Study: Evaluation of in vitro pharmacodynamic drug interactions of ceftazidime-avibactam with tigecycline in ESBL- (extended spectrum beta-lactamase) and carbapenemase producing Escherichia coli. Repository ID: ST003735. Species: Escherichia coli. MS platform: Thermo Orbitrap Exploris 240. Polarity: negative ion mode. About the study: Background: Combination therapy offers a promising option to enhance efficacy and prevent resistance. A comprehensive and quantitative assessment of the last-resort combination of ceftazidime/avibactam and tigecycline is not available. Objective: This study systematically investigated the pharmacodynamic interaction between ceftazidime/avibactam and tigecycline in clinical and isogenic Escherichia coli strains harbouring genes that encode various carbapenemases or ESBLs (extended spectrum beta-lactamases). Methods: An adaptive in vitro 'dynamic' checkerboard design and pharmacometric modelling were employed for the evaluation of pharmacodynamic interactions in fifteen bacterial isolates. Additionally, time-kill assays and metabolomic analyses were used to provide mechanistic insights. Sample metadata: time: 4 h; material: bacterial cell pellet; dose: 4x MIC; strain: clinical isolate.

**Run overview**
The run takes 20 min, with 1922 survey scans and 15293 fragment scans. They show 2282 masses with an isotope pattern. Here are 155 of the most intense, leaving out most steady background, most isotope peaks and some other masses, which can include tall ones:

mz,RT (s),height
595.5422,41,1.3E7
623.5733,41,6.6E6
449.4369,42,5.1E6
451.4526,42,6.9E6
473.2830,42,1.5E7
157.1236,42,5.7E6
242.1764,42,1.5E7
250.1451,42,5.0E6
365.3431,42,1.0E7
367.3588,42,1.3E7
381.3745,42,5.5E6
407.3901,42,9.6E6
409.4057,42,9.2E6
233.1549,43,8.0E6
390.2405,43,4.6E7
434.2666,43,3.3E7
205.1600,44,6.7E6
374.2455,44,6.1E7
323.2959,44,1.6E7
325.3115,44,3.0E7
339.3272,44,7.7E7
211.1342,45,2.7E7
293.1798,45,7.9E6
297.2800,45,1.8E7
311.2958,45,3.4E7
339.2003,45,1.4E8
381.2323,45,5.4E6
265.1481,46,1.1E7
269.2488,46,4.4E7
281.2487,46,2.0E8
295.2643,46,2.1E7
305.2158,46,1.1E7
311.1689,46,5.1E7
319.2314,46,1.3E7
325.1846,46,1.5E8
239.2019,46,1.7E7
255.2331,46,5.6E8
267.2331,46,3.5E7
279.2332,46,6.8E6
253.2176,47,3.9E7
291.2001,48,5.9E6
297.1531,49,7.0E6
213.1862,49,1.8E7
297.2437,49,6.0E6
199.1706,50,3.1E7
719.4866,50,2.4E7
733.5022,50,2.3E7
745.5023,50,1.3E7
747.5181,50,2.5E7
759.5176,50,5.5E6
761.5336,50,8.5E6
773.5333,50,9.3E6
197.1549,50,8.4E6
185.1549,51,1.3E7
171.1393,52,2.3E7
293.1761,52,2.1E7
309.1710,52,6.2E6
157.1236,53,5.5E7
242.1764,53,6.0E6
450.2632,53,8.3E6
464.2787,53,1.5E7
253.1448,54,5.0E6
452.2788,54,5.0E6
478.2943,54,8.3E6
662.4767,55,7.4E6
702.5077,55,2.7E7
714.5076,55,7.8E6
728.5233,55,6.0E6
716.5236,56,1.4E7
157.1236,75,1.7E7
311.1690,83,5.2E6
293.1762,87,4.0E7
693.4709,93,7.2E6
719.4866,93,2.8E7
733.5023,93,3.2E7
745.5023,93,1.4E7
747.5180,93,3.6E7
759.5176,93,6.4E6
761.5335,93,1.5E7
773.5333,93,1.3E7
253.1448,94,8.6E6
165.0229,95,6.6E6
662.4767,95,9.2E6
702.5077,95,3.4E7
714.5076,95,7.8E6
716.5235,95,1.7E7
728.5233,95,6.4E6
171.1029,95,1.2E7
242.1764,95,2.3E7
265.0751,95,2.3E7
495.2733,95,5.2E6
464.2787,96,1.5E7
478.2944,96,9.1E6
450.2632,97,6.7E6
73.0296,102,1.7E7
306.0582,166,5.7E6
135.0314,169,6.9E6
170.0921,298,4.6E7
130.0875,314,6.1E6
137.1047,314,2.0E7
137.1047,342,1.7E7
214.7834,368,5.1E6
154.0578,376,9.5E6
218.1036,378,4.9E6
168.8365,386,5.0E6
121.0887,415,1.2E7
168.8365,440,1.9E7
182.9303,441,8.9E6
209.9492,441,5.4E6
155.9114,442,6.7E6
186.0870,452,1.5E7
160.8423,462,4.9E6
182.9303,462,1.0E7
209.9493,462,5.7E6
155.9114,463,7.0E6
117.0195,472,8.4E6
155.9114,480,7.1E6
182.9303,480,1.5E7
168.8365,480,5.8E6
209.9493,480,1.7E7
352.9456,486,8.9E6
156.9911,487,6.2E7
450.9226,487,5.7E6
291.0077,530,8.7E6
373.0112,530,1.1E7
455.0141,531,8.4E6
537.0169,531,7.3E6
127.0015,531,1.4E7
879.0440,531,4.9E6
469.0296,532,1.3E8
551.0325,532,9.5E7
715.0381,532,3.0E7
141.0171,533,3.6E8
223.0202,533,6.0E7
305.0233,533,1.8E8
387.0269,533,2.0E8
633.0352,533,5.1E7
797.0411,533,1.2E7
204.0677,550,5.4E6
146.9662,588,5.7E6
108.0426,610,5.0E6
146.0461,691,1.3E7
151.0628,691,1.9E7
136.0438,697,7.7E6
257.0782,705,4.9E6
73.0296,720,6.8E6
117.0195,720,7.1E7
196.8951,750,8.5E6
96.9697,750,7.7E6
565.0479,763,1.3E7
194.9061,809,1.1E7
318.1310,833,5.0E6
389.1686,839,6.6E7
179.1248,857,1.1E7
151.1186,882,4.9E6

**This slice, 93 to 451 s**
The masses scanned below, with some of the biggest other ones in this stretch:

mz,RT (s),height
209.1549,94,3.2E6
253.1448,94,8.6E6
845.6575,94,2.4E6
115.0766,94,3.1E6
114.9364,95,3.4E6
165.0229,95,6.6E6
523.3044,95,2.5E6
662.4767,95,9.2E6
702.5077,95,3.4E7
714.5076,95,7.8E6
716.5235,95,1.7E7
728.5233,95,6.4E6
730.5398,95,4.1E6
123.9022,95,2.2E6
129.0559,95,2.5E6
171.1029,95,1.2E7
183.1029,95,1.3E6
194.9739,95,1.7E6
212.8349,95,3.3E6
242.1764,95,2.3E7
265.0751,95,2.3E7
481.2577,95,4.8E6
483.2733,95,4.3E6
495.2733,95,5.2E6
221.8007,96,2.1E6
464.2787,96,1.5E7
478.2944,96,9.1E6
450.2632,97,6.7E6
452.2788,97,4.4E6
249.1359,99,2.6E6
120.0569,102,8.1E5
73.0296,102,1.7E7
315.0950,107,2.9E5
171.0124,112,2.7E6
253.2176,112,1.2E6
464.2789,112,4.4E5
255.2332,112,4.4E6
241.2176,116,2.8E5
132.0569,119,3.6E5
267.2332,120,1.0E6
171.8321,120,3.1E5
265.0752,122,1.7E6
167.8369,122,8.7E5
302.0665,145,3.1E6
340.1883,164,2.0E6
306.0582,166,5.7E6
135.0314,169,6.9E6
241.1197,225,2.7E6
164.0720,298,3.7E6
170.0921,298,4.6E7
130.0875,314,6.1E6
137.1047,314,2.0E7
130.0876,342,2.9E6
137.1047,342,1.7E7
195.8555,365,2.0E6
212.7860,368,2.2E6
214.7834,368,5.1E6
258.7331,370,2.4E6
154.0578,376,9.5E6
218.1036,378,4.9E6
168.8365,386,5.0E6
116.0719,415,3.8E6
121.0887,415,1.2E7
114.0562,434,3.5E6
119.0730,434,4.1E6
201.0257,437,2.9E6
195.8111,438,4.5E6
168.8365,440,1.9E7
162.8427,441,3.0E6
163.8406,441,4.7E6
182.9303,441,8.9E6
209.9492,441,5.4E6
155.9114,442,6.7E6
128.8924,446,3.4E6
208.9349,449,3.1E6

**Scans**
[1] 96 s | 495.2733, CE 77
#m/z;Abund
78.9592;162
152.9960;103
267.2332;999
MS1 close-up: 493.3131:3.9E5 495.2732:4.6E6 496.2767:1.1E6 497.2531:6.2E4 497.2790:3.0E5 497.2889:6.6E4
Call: Likely the lipid LPG 17:1 (C23H45O9P, [M-H]-). (p = 0.89).
Peak formulas, by exact mass:
78.9592: O3P-
152.9960: C3H6O5P-
267.2332: C17H31O2-

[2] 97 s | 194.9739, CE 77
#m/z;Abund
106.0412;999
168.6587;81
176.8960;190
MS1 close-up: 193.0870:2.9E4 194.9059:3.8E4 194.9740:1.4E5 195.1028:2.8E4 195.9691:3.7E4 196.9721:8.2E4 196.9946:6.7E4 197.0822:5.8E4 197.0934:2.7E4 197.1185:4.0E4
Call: Likely inorganic or metal-containing ion. This scan alone may not settle the call. (p = 0.78)

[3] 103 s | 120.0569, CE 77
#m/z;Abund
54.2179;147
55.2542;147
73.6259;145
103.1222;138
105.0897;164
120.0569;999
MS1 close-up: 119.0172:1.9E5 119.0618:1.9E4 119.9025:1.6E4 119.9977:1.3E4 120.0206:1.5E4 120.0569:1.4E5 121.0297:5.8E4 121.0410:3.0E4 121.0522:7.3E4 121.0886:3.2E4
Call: The ion is C6H6N3-. This scan alone may not settle the call.

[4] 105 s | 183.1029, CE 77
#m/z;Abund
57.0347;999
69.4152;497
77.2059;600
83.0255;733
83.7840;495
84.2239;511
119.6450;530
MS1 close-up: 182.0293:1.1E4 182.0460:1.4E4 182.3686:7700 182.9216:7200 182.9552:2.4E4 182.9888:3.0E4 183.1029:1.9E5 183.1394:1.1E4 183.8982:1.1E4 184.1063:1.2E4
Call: The ion is C10H15O3-. This scan alone may not settle the call. Some main peaks are unassigned, so the spectrum may be mixed.

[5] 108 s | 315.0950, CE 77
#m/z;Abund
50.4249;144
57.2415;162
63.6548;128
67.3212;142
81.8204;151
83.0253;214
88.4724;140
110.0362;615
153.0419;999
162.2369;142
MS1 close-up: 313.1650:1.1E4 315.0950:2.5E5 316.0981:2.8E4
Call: The ion is C11H15N4O7-. (p = 0.99).
Peak formulas, by exact mass:
83.0253: C3H3N2O-
110.0362: C4H4N3O-
153.0419: C5H5N4O2-

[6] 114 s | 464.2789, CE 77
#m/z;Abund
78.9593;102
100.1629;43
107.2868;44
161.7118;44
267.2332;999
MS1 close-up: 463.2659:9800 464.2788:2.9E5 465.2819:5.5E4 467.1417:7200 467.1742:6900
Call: Likely the lipid LPE 17:1 (C22H44NO7P, [M-H]-). (p = 0.86).
Peak formulas, by exact mass:
78.9593: O3P-
267.2332: C17H31O2-

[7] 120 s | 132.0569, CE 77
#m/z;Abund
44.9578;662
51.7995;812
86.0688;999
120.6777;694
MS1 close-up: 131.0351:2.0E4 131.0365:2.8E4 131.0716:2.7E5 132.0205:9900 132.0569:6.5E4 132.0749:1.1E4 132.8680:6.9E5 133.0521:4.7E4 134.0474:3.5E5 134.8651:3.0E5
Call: The ion is C7H6N3-. This scan alone may not settle the call. Some main peaks are unassigned, so the spectrum may be mixed.

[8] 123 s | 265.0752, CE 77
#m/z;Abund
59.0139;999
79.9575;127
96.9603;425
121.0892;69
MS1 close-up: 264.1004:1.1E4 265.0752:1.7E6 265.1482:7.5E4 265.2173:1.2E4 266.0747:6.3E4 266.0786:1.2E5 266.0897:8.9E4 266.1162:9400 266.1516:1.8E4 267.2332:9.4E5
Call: The ion is C10H17O6S-. This scan alone may not settle the call. (p = 0.91).
Peak formulas, by exact mass:
59.0139: C2H3O2-
96.9603: HO4S-

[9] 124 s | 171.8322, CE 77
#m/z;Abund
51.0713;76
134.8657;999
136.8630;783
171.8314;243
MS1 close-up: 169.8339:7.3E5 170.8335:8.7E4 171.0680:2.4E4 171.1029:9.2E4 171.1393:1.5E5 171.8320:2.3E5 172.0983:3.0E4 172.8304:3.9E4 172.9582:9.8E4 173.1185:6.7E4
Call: Likely inorganic or metal-containing ion. This scan alone may not settle the call. (p = 0.78)

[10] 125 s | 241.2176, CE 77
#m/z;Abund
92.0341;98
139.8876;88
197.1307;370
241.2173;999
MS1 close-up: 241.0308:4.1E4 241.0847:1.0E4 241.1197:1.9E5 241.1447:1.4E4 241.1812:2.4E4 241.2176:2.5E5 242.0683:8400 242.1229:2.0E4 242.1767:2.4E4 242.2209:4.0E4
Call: The ion is C15H29O2-. The spectrum may be mixed.

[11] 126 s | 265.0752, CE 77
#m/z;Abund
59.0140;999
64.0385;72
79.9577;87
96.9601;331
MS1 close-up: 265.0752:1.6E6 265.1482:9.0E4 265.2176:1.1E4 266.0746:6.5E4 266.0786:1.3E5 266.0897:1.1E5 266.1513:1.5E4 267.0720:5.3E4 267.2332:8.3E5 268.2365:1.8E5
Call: Likely formula C10H18O6S ([M-H]-, ion C10H17O6S-). This scan alone may not settle the call. (p = 0.74).
Peak formulas, by exact mass:
59.0140: C2H3O2-
96.9601: HO4S-

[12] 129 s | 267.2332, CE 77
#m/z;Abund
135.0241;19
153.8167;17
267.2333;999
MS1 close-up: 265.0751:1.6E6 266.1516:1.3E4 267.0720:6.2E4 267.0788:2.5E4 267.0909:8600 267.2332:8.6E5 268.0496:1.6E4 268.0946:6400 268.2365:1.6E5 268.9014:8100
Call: Ion formula probably C17H31O2-. This scan alone may not settle the call.

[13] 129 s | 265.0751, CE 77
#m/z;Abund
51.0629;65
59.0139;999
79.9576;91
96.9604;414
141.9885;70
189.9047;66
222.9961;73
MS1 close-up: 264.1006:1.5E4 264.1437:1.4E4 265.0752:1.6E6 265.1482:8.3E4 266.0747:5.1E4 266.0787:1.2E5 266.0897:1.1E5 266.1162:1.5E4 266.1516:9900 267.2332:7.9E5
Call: Likely formula C10H18O6S ([M-H]-, ion C10H17O6S-). This scan alone may not settle the call. (p = 0.74).
Peak formulas, by exact mass:
59.0139: C2H3O2-
96.9604: HO4S-

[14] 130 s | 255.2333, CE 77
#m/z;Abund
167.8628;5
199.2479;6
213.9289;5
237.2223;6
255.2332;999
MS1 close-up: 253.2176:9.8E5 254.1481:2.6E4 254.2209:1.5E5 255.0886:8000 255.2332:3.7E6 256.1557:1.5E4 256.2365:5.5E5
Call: The ion is C16H31O2-. May be an in-source fragment.

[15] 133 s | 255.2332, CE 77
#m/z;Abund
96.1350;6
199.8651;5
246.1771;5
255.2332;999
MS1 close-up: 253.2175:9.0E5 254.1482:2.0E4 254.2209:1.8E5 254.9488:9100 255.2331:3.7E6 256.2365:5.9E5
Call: The ion is C16H31O2-. May be an in-source fragment.

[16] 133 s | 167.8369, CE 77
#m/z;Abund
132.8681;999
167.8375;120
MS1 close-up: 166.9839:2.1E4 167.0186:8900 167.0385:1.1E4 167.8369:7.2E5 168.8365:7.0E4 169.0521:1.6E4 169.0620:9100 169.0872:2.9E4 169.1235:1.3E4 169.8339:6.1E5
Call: Likely inorganic or metal-containing ion. (p = 0.65)

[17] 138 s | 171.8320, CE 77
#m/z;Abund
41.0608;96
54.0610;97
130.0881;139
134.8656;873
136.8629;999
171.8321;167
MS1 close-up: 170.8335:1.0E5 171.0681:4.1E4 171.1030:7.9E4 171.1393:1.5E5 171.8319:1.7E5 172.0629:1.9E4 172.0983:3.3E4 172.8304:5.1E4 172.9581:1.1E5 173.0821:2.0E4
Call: Likely inorganic or metal-containing ion. This scan alone may not settle the call. (p = 0.78)

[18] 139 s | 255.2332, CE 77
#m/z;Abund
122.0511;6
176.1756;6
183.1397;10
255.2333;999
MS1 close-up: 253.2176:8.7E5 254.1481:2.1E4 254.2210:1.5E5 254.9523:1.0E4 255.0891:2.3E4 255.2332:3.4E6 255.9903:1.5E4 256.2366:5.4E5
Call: The ion is C16H31O2-. May be an in-source fragment.

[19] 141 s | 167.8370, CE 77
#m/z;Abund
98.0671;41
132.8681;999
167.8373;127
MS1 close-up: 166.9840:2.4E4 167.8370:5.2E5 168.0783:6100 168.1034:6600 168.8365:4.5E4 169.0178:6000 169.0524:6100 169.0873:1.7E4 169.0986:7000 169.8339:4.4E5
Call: Likely inorganic or metal-containing ion. (p = 0.65)

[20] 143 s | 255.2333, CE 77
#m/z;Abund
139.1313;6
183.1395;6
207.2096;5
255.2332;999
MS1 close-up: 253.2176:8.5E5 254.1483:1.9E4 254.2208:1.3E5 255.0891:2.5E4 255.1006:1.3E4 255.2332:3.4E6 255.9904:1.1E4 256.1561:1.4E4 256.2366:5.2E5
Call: The ion is C16H31O2-. May be an in-source fragment.

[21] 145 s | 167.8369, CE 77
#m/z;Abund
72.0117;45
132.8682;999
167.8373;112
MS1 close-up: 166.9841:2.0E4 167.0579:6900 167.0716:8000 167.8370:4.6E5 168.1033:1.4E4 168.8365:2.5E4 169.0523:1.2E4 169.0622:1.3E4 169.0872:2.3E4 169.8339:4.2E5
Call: Likely inorganic or metal-containing ion. This scan alone may not settle the call. (p = 0.78)

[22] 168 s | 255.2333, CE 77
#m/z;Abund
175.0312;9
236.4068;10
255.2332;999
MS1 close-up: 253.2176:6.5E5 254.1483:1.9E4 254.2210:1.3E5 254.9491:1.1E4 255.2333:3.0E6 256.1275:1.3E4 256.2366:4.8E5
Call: The ion is C16H31O2-. This scan alone may not settle the call.

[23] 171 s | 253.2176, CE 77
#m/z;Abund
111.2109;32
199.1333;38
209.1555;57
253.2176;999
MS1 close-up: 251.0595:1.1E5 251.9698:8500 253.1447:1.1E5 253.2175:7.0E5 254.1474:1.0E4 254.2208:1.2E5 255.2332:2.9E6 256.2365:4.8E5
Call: The ion is C16H29O2-. This scan alone may not settle the call.

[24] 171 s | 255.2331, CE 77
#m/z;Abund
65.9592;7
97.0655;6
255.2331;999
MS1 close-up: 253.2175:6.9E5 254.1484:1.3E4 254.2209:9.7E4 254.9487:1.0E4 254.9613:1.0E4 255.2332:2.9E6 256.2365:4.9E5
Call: Ion formula probably C16H31O2-. This scan alone may not settle the call.

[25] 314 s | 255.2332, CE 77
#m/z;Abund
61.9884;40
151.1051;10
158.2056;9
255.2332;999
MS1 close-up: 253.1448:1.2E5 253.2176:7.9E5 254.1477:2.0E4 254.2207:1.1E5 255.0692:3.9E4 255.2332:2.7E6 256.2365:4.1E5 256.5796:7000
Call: The ion is C16H31O2-.

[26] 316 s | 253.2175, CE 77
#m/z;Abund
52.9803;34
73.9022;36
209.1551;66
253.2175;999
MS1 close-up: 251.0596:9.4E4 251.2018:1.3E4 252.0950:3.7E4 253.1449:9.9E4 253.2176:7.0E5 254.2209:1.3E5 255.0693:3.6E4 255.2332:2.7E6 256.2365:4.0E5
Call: Likely formula C16H30O2 ([M-H]-, ion C16H29O2-).

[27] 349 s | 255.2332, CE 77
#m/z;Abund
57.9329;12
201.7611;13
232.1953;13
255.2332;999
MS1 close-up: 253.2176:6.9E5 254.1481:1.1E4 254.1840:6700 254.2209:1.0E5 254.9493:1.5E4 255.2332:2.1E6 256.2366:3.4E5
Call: The ion is C16H31O2-.

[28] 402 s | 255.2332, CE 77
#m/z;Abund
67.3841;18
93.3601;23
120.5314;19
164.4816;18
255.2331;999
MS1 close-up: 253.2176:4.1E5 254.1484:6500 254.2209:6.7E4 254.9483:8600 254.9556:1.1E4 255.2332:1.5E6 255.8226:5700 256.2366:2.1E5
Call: Ion formula probably C16H31O2-. This scan alone may not settle the call.

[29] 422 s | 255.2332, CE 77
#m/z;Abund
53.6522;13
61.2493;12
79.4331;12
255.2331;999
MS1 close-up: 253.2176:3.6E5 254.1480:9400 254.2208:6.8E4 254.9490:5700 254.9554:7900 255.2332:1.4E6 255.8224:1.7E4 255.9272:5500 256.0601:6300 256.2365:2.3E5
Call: The ion is C16H31O2-. This scan alone may not settle the call.

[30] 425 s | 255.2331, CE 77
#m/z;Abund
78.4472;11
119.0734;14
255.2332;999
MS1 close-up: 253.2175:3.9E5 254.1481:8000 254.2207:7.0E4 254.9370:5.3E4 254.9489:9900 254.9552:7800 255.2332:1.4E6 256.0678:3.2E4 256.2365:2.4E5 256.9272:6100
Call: The ion is C16H31O2-. This scan alone may not settle the call.

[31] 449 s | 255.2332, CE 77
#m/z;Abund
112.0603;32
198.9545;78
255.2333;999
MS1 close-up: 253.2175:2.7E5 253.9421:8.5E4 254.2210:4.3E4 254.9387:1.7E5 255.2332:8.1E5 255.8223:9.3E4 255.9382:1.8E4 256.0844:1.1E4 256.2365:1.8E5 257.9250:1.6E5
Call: The ion is C16H31O2-. This scan alone may not settle the call.

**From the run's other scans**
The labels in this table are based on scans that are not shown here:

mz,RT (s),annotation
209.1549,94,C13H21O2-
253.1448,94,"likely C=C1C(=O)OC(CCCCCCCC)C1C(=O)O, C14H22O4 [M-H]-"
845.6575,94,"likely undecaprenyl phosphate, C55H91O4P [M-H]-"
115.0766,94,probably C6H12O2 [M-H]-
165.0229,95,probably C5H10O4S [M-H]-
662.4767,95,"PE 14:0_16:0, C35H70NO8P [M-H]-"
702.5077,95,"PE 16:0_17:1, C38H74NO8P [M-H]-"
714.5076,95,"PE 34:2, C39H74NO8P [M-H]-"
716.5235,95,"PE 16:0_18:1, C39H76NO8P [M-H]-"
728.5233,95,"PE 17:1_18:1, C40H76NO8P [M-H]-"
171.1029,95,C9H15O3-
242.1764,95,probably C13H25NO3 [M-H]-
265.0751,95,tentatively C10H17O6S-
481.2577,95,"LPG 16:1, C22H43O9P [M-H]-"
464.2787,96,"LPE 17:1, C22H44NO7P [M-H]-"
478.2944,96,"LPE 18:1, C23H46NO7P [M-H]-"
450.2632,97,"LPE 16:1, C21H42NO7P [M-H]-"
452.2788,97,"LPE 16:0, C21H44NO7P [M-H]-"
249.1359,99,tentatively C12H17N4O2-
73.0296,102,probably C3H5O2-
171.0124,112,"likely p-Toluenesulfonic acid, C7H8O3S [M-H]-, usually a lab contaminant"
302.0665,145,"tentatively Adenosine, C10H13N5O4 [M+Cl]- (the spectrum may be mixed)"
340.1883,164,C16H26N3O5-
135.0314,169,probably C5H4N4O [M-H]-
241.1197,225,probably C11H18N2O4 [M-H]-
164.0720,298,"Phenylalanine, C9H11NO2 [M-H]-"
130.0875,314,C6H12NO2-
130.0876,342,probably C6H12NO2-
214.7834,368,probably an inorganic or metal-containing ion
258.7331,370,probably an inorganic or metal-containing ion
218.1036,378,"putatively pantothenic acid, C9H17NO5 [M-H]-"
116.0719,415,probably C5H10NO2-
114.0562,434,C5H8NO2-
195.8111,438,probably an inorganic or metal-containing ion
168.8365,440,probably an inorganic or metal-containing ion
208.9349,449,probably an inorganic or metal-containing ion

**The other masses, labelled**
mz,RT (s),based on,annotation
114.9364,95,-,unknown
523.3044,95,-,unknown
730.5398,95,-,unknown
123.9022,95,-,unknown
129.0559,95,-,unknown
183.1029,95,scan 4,probably C10H15O3- (the spectrum may be mixed)
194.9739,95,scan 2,probably an inorganic or metal-containing ion
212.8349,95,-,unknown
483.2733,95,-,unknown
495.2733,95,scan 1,"likely LPG 17:1, C23H45O9P [M-H]-"
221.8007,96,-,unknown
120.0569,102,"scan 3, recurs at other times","probably C6H6N3- (perhaps background, or a peak's tail)"
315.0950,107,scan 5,C11H15N4O7-
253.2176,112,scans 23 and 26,probably C16H30O2 [M-H]-
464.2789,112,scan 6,"likely LPE 17:1, C22H44NO7P [M-H]-"
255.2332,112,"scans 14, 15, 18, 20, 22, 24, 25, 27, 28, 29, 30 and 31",probably C16H31O2-
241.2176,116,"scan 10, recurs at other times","probably C15H29O2- (the spectrum may be mixed) (perhaps background, or a peak's tail)"
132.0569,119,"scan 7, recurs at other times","probably C7H6N3- (the spectrum may be mixed) (perhaps background, or a peak's tail)"
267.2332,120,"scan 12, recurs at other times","tentatively C17H31O2- (perhaps background, or a peak's tail)"
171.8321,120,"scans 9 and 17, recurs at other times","probably an inorganic or metal-containing ion (perhaps background, or a peak's tail)"
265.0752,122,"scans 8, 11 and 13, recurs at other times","probably C10H18O6S [M-H]- (perhaps background, or a peak's tail)"
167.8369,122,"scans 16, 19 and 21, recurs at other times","probably an inorganic or metal-containing ion (perhaps background, or a peak's tail)"
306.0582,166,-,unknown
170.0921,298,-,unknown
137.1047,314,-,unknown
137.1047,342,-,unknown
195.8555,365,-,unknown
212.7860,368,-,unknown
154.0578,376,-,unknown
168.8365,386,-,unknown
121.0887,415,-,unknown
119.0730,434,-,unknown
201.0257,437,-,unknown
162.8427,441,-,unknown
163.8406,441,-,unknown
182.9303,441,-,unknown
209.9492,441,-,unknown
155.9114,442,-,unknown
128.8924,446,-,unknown